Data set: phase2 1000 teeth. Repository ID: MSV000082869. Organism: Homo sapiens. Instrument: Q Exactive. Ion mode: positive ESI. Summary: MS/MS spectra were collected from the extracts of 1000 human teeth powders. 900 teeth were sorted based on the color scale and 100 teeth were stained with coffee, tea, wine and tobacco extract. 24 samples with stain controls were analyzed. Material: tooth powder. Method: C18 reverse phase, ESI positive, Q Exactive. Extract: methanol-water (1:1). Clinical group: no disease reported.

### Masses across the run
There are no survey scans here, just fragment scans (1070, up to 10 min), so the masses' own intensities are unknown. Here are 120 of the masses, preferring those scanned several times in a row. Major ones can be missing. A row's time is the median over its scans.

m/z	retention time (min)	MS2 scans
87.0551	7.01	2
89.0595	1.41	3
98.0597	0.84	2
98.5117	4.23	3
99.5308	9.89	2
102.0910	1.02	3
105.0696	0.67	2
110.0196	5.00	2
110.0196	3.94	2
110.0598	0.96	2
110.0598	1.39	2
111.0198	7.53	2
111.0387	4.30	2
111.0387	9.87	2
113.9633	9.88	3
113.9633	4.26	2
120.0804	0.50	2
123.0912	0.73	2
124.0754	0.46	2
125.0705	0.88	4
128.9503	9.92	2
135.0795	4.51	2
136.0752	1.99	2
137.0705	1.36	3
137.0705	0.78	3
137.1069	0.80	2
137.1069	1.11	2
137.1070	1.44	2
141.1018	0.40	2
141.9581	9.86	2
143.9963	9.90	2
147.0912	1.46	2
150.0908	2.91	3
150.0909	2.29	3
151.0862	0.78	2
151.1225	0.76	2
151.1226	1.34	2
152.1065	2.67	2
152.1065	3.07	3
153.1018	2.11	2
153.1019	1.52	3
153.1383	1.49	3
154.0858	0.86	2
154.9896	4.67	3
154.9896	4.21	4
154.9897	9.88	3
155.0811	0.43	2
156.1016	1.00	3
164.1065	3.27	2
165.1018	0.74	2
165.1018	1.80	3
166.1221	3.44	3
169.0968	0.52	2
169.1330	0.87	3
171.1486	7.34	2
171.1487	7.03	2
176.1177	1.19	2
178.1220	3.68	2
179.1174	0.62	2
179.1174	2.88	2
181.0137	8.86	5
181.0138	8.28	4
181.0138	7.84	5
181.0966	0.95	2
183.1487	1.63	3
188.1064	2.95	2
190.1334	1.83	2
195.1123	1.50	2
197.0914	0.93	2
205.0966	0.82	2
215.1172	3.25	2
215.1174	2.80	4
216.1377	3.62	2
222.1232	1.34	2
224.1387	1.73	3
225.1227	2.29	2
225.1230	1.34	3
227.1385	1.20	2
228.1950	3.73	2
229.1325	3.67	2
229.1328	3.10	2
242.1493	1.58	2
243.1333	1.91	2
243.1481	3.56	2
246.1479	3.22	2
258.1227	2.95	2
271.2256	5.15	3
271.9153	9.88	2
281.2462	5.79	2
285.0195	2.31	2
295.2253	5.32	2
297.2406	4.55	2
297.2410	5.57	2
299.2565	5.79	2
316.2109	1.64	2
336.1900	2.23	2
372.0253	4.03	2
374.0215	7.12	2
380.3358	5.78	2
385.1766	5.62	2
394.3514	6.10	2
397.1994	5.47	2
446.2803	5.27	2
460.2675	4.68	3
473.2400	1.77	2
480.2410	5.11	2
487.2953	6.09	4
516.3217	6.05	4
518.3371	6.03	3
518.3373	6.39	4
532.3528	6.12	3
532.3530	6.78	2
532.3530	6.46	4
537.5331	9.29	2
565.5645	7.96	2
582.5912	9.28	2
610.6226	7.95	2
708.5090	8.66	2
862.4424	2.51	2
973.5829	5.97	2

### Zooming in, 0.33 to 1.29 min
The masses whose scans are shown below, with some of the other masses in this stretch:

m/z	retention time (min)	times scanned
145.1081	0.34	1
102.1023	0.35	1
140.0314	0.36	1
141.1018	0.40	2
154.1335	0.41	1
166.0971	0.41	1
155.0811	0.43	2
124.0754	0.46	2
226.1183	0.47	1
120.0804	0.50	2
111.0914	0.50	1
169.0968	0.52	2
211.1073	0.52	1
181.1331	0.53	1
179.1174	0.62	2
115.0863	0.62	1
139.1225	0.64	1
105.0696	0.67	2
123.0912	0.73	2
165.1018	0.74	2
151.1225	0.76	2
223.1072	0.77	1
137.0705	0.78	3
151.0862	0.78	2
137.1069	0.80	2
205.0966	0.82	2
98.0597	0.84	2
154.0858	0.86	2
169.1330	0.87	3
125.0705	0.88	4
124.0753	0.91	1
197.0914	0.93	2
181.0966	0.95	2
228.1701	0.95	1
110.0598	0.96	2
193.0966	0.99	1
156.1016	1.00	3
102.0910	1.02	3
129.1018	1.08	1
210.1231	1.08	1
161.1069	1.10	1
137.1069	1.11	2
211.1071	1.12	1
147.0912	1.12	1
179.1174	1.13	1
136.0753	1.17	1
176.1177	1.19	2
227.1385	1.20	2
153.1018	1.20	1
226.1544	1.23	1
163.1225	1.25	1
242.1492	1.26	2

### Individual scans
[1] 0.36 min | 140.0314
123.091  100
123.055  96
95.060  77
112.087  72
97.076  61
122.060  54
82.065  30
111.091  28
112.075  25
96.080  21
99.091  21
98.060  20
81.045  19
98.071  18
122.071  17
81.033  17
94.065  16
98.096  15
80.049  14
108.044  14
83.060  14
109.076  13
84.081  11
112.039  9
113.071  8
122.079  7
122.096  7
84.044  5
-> Ion formula C4H7NNaO3+; adduct and structure open. This ion alone may not settle the call.

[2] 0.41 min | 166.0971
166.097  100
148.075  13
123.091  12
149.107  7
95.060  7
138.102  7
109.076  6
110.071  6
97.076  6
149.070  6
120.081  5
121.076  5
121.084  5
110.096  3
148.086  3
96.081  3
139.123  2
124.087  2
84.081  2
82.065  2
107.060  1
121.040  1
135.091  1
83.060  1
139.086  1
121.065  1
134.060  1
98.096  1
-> Tentative composition C8H12N3O+. (p = 0.60).
Fragment ions: 166.097 precursor | 149.070 C8H9N2O+ | 148.086 C8H10N3+ | 139.086 C7H11N2O+ | 138.102 C7H12N3+ | 124.087 C6H10N3+ | 123.091 C7H11N2+ | 121.076 C7H9N2+ | 121.040 C6H5N2O+ | 110.096 C7H12N+ | 110.071 C5H8N3+ | 109.076 C6H9N2+ | 107.060 C6H7N2+ | 98.096 C6H12N+ | 97.076 C5H9N2+ | 96.081 C6H10N+ | 95.060 C5H7N2+ | 84.081 C5H10N+ | 83.060 C4H7N2+ | 82.065 C5H8N+

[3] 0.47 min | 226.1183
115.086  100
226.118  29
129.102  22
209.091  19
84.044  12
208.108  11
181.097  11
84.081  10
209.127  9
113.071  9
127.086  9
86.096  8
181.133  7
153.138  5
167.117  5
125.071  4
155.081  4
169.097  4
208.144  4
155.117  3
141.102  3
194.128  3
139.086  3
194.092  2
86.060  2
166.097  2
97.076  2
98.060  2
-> C10H16N3O3+; most likely C10H15N3O3 as [M+H]+. No structure assigned. (p = 0.81). Likely class: Carboxylic acids and derivatives.
Chance of each structure for C10H15N3O3 [M+H]+: NC(=O)C1CCCN1C(=O)C1CCC(=O)N1 8% | 5-oxo-N-(2-oxopiperidin-3-yl)pyrrolidine-2-carboxamide, O=C1CCC(C(=O)NC2CCCNC2=O)N1 4% | none of these 88%
Fragment ions: 226.118 precursor | 209.091 C10H13N2O3+ | 208.108 C10H14N3O2+ | 181.097 C9H13N2O2+ | 167.117 C9H15N2O+ | 129.102 C6H13N2O+ | 127.086 C6H11N2O+ | 125.071 C6H9N2O+ | 115.086 C5H11N2O+ | 113.071 C5H9N2O+ | 86.096 C5H12N+ | 84.081 C5H10N+ | 84.044 C4H6NO+

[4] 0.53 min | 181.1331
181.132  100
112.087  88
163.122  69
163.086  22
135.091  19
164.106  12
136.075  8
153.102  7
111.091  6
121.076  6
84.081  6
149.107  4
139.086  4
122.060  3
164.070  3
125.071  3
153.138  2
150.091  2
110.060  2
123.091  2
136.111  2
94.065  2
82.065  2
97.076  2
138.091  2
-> Tentative composition C10H17N2O+.

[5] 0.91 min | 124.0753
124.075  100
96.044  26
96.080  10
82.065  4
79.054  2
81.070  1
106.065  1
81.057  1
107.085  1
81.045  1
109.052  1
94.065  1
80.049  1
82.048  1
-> Ion formula C7H10NO+; adduct and structure open. (p = 0.99).
Fragment ions: 124.075 precursor | 106.065 C7H8N+ | 96.080 C6H10N+ | 96.044 C5H6NO+ | 82.065 C5H8N+ | 81.070 C6H9+ | 79.054 C6H7+

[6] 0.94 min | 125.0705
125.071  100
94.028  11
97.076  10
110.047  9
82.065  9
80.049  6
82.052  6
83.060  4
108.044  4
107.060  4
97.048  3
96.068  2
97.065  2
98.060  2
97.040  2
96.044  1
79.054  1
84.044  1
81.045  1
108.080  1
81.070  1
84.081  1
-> Ion formula C6H9N2O+; adduct and structure open. (p = 1.00).
Fragment ions: 125.071 precursor | 110.047 C5H6N2O+• | 108.044 C6H6NO+ | 107.060 C6H7N2+ | 98.060 C5H8NO+ | 97.076 C5H9N2+ | 97.040 C4H5N2O+ | 96.044 C5H6NO+ | 94.028 C5H4NO+ | 84.044 C4H6NO+ | 83.060 C4H7N2+ | 82.065 C5H8N+ | 81.045 C4H5N2+ | 80.049 C5H6N+

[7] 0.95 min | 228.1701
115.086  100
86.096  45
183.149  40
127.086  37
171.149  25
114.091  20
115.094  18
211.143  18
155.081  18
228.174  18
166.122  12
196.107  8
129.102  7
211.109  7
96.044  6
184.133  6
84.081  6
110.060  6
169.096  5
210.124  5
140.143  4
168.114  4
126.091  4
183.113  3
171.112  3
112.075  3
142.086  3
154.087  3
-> C11H22N3O2+; most likely C11H21N3O2 as [M+H]+. No structure assigned. (p = 0.74).
Fragment ions: 211.143 C11H19N2O2+ | 184.133 C10H18NO2+ | 183.149 C10H19N2O+ | 171.149 C9H19N2O+ | 169.096 C8H13N2O2+ | 166.122 C10H16NO+ | 155.081 C7H11N2O2+ | 129.102 C6H13N2O+ | 127.086 C6H11N2O+ | 115.086 C5H11N2O+ | 114.091 C6H12NO+ | 110.060 C6H8NO+ | 96.044 C5H6NO+ | 86.096 C5H12N+ | 84.081 C5H10N+

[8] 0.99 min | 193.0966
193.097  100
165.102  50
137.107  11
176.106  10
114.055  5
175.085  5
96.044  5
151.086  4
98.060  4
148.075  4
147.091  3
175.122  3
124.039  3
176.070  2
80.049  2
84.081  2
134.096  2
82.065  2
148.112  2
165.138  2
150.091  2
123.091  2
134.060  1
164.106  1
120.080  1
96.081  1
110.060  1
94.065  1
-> Ion formula C10H13N2O2+; adduct and structure open. (p = 0.98).
Fragment ions: 193.097 precursor | 176.070 C10H10NO2+ | 175.085 C10H11N2O+ | 165.102 C9H13N2O+ | 151.086 C8H11N2O+ | 148.075 C9H10NO+ | 147.091 C9H11N2+ | 137.107 C8H13N2+ | 124.039 C6H6NO2+ | 114.055 C5H8NO2+ | 98.060 C5H8NO+ | 96.044 C5H6NO+ | 84.081 C5H10N+ | 80.049 C5H6N+

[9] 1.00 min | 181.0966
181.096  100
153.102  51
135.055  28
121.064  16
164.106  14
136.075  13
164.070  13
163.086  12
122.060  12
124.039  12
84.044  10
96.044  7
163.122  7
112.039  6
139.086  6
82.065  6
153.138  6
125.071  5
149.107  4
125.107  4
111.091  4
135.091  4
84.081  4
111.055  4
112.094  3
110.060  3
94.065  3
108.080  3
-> Ion formula C9H13N2O2+; adduct and structure open. (p = 0.99).
Fragment ions: 181.096 precursor | 164.070 C9H10NO2+ | 163.086 C9H11N2O+ | 153.102 C8H13N2O+ | 139.086 C7H11N2O+ | 136.075 C8H10NO+ | 135.091 C8H11N2+ | 135.055 C7H7N2O+ | 125.107 C7H13N2+ | 125.071 C6H9N2O+ | 124.039 C6H6NO2+ | 122.060 C7H8NO+ | 121.064 C8H9O+ | 112.039 C5H6NO2+ | 111.091 C6H11N2+ | 111.055 C5H7N2O+ | 110.060 C6H8NO+ | 108.080 C7H10N+ | 96.044 C5H6NO+ | 94.065 C6H8N+ | 84.081 C5H10N+ | 84.044 C4H6NO+ | 82.065 C5H8N+

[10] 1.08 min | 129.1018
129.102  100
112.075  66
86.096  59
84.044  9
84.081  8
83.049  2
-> Ion formula C6H13N2O+; adduct and structure open. (p = 1.00).
Fragment ions: 129.102 precursor | 112.075 C6H10NO+ | 86.096 C5H12N+ | 84.081 C5H10N+ | 84.044 C4H6NO+

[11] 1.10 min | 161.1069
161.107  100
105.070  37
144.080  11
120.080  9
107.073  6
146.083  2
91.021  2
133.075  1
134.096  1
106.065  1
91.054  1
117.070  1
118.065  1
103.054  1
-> C10H13N2+; most likely C10H12N2 as [M+H]+. No structure assigned. (p = 0.98). Likely class: Benzene and substituted derivatives.
Chance of each structure: glycinexylidide, Cc1cccc(C)c1NC(=O)CN as [M+H-H2O]+ 7% | 4a,8a-dimethylquinoxaline, CC12C=CC=CC1(C)N=CC=N2 as [M+H]+ 4% | none of these 89%
Fragment ions: 161.107 precursor | 144.080 C10H10N+ | 133.075 C8H9N2+ | 120.080 C8H10N+ | 105.070 C8H9+

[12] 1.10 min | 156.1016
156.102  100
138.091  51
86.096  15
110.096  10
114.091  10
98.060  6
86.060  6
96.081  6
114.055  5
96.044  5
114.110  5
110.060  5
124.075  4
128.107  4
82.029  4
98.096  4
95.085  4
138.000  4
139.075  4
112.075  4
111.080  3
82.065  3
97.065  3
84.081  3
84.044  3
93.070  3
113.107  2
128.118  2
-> C8H14NO2+; most likely C8H13NO2 as [M+H]+. No structure assigned. (p = 0.87).
Fragment ions: 156.102 precursor | 139.075 C8H11O2+ | 138.091 C8H12NO+ | 128.107 C7H14NO+ | 124.075 C7H10NO+ | 114.091 C6H12NO+ | 114.055 C5H8NO2+ | 112.075 C6H10NO+ | 111.080 C7H11O+ | 110.096 C7H12N+ | 110.060 C6H8NO+ | 98.096 C6H12N+ | 98.060 C5H8NO+ | 97.065 C6H9O+ | 96.081 C6H10N+ | 96.044 C5H6NO+ | 95.085 C7H11+ | 93.070 C7H9+ | 86.096 C5H12N+ | 86.060 C4H8NO+ | 84.081 C5H10N+ | 84.044 C4H6NO+ | 82.065 C5H8N+ | 82.029 C4H4NO+

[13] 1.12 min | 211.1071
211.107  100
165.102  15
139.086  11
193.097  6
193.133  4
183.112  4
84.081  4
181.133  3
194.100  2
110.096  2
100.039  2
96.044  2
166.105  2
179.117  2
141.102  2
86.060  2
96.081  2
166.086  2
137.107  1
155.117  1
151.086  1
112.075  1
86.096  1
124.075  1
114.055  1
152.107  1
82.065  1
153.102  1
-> Ion formula C10H15N2O3+; adduct and structure open. (p = 0.99).
Chance of each structure for C10H14N2O3 [M+H]+: Cyclic-Pro-hyp, O=C1C2CC(O)CN2C(=O)C2CCCN12 11% | none of these 89%
Fragment ions: 211.107 precursor | 193.097 C10H13N2O2+ | 183.112 C9H15N2O2+ | 166.086 C9H12NO2+ | 165.102 C9H13N2O+ | 155.117 C8H15N2O+ | 153.102 C8H13N2O+ | 152.107 C9H14NO+ | 151.086 C8H11N2O+ | 141.102 C7H13N2O+ | 139.086 C7H11N2O+ | 137.107 C8H13N2+ | 124.075 C7H10NO+ | 114.055 C5H8NO2+ | 112.075 C6H10NO+ | 110.096 C7H12N+ | 100.039 C4H6NO2+ | 96.081 C6H10N+ | 96.044 C5H6NO+ | 86.096 C5H12N+ | 86.060 C4H8NO+ | 84.081 C5H10N+ | 82.065 C5H8N+

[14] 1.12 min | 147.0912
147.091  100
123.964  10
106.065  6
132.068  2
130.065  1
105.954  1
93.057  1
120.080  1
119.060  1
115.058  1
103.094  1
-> Ion formula C9H11N2+; adduct and structure open.

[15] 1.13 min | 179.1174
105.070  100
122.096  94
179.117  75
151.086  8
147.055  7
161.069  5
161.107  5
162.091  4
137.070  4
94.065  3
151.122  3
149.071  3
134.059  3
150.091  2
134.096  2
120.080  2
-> Ion formula C10H15N2O+; adduct and structure open. (p = 1.00). Likely class: Carboxylic acids and derivatives.
Fragment ions: 179.117 precursor | 161.107 C10H13N2+ | 151.086 C8H11N2O+ | 122.096 C8H12N+ | 105.070 C8H9+

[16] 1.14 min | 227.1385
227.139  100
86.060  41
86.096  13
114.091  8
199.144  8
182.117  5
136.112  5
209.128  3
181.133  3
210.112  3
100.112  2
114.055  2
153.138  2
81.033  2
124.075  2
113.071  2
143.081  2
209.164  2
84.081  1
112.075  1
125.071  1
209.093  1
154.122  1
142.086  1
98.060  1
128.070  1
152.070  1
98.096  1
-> Formula C11H18N2O3, ion [M+H]+. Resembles cyclo(L-Leu-L-4-Hyp) (CC(C)CC1NC(=O)C2CC(O)CN2C1=O) but not peak for peak; possibly an isomer. Class: Organic acids and derivatives > Carboxylic acids and derivatives.
Fragment ions: 227.139 precursor | 210.112 C11H16NO3+ | 199.144 C10H19N2O2+ | 182.117 C10H16NO2+ | 181.133 C10H17N2O+ | 154.122 C9H16NO+ | 153.138 C9H17N2+ | 143.081 C6H11N2O2+ | 136.112 C9H14N+ | 114.091 C6H12NO+ | 114.055 C5H8NO2+ | 86.096 C5H12N+ | 86.060 C4H8NO+

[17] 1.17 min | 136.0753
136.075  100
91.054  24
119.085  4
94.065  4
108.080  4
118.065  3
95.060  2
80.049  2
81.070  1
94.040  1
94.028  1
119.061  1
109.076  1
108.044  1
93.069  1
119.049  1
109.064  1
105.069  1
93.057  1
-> Ion formula C8H10NO+; adduct and structure open. (p = 1.00).
Fragment ions: 136.075 precursor | 118.065 C8H8N+ | 108.080 C7H10N+ | 94.065 C6H8N+ | 91.054 C7H7+ | 81.070 C6H9+ | 80.049 C5H6N+

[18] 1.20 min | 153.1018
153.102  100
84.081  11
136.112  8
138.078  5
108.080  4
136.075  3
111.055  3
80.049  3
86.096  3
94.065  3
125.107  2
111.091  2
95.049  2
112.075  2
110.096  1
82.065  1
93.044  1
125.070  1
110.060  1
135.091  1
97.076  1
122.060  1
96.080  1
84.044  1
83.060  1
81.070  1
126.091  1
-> C8H13N2O+; most likely C8H12N2O as [M+H]+. No structure assigned. (p = 0.94).
Fragment ions: 153.102 precursor | 138.078 C7H10N2O+• | 136.075 C8H10NO+ | 135.091 C8H11N2+ | 126.091 C7H12NO+ | 125.107 C7H13N2+ | 125.070 C6H9N2O+ | 122.060 C7H8NO+ | 112.075 C6H10NO+ | 111.091 C6H11N2+ | 111.055 C5H7N2O+ | 110.096 C7H12N+ | 110.060 C6H8NO+ | 108.080 C7H10N+ | 97.076 C5H9N2+ | 96.080 C6H10N+ | 95.049 C6H7O+ | 94.065 C6H8N+ | 93.044 C5H5N2+ | 86.096 C5H12N+ | 84.081 C5H10N+ | 84.044 C4H6NO+ | 83.060 C4H7N2+ | 82.065 C5H8N+ | 81.070 C6H9+ | 80.049 C5H6N+

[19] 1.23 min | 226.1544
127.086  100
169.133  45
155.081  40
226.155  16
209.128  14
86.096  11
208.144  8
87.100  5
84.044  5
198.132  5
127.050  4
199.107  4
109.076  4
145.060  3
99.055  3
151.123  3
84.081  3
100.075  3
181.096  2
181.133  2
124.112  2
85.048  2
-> C11H20N3O2+; most likely C11H19N3O2 as [M+H]+. No structure assigned. (p = 0.87). Likely class: Carboxylic acids and derivatives.
Chance of each structure for C11H19N3O2 [M+H]+: NCC(=O)N1CCCC1C(=O)N1CCCC1 (in silico) 10% | none of these 90%
Fragment ions: 226.155 precursor | 209.128 C11H17N2O2+ | 208.144 C11H18N3O+ | 169.133 C9H17N2O+ | 155.081 C7H11N2O2+ | 127.086 C6H11N2O+ | 127.050 C5H7N2O2+ | 86.096 C5H12N+ | 84.044 C4H6NO+

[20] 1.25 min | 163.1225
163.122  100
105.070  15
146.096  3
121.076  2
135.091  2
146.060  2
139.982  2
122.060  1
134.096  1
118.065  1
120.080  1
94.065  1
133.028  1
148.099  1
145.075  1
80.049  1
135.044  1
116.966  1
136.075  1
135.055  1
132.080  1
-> C10H15N2+; most likely C10H14N2 as [M+H]+. No structure assigned. (p = 0.78).
Fragment ions: 163.122 precursor | 146.096 C10H12N+ | 135.091 C8H11N2+ | 134.096 C9H12N+ | 121.076 C7H9N2+ | 120.080 C8H10N+ | 118.065 C8H8N+ | 105.070 C8H9+ | 94.065 C6H8N+ | 80.049 C5H6N+

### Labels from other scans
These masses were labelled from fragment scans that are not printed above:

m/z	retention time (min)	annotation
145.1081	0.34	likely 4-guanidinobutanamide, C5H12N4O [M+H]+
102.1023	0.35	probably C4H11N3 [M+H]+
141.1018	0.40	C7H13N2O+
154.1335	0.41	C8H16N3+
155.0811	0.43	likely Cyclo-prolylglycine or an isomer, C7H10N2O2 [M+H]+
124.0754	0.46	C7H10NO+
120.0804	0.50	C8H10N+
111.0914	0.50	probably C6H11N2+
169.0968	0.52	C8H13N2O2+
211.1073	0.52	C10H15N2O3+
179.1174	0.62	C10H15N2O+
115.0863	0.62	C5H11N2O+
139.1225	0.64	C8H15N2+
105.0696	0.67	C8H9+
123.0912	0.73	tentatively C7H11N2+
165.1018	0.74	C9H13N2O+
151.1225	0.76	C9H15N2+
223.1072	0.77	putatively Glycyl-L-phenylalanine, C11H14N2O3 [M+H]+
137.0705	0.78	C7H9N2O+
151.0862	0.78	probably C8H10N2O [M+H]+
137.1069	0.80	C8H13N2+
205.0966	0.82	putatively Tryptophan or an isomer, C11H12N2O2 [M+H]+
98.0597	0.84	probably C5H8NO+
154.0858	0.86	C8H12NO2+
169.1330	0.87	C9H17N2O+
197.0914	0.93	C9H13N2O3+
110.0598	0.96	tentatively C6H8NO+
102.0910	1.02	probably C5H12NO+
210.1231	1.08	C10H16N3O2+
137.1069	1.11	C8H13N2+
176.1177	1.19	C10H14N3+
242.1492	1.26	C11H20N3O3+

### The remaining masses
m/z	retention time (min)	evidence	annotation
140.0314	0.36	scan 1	probably C4H7NNaO3+
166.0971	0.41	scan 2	tentatively C8H12N3O+
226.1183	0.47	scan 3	probably C10H15N3O3 [M+H]+
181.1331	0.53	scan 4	tentatively C10H17N2O+
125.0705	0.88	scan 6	C6H9N2O+
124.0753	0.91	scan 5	C7H10NO+
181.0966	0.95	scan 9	C9H13N2O2+
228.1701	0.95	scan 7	probably C11H21N3O2 [M+H]+
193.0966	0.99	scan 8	C10H13N2O2+
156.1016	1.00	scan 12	probably C8H13NO2 [M+H]+
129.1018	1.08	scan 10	C6H13N2O+
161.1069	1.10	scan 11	probably C10H12N2 [M+H]+
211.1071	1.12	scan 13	C10H15N2O3+
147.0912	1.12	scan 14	probably C9H11N2+
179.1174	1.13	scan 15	C10H15N2O+
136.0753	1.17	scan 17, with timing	probably [M+H-NH3]+ of the molecule that gives 153.1018 (C8H12N2O)
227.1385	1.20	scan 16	tentatively cyclo(L-Leu-L-4-Hyp) or an isomer, C11H18N2O3 [M+H]+
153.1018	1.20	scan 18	probably C8H12N2O [M+H]+
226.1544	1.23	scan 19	probably C11H19N3O2 [M+H]+
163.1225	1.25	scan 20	probably C10H14N2 [M+H]+

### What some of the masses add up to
- At 1.20 min, 2 masses probably come from one molecule, C8H12N2O: 153.1018 [M+H]+ and 136.0753 [M+H-NH3]+.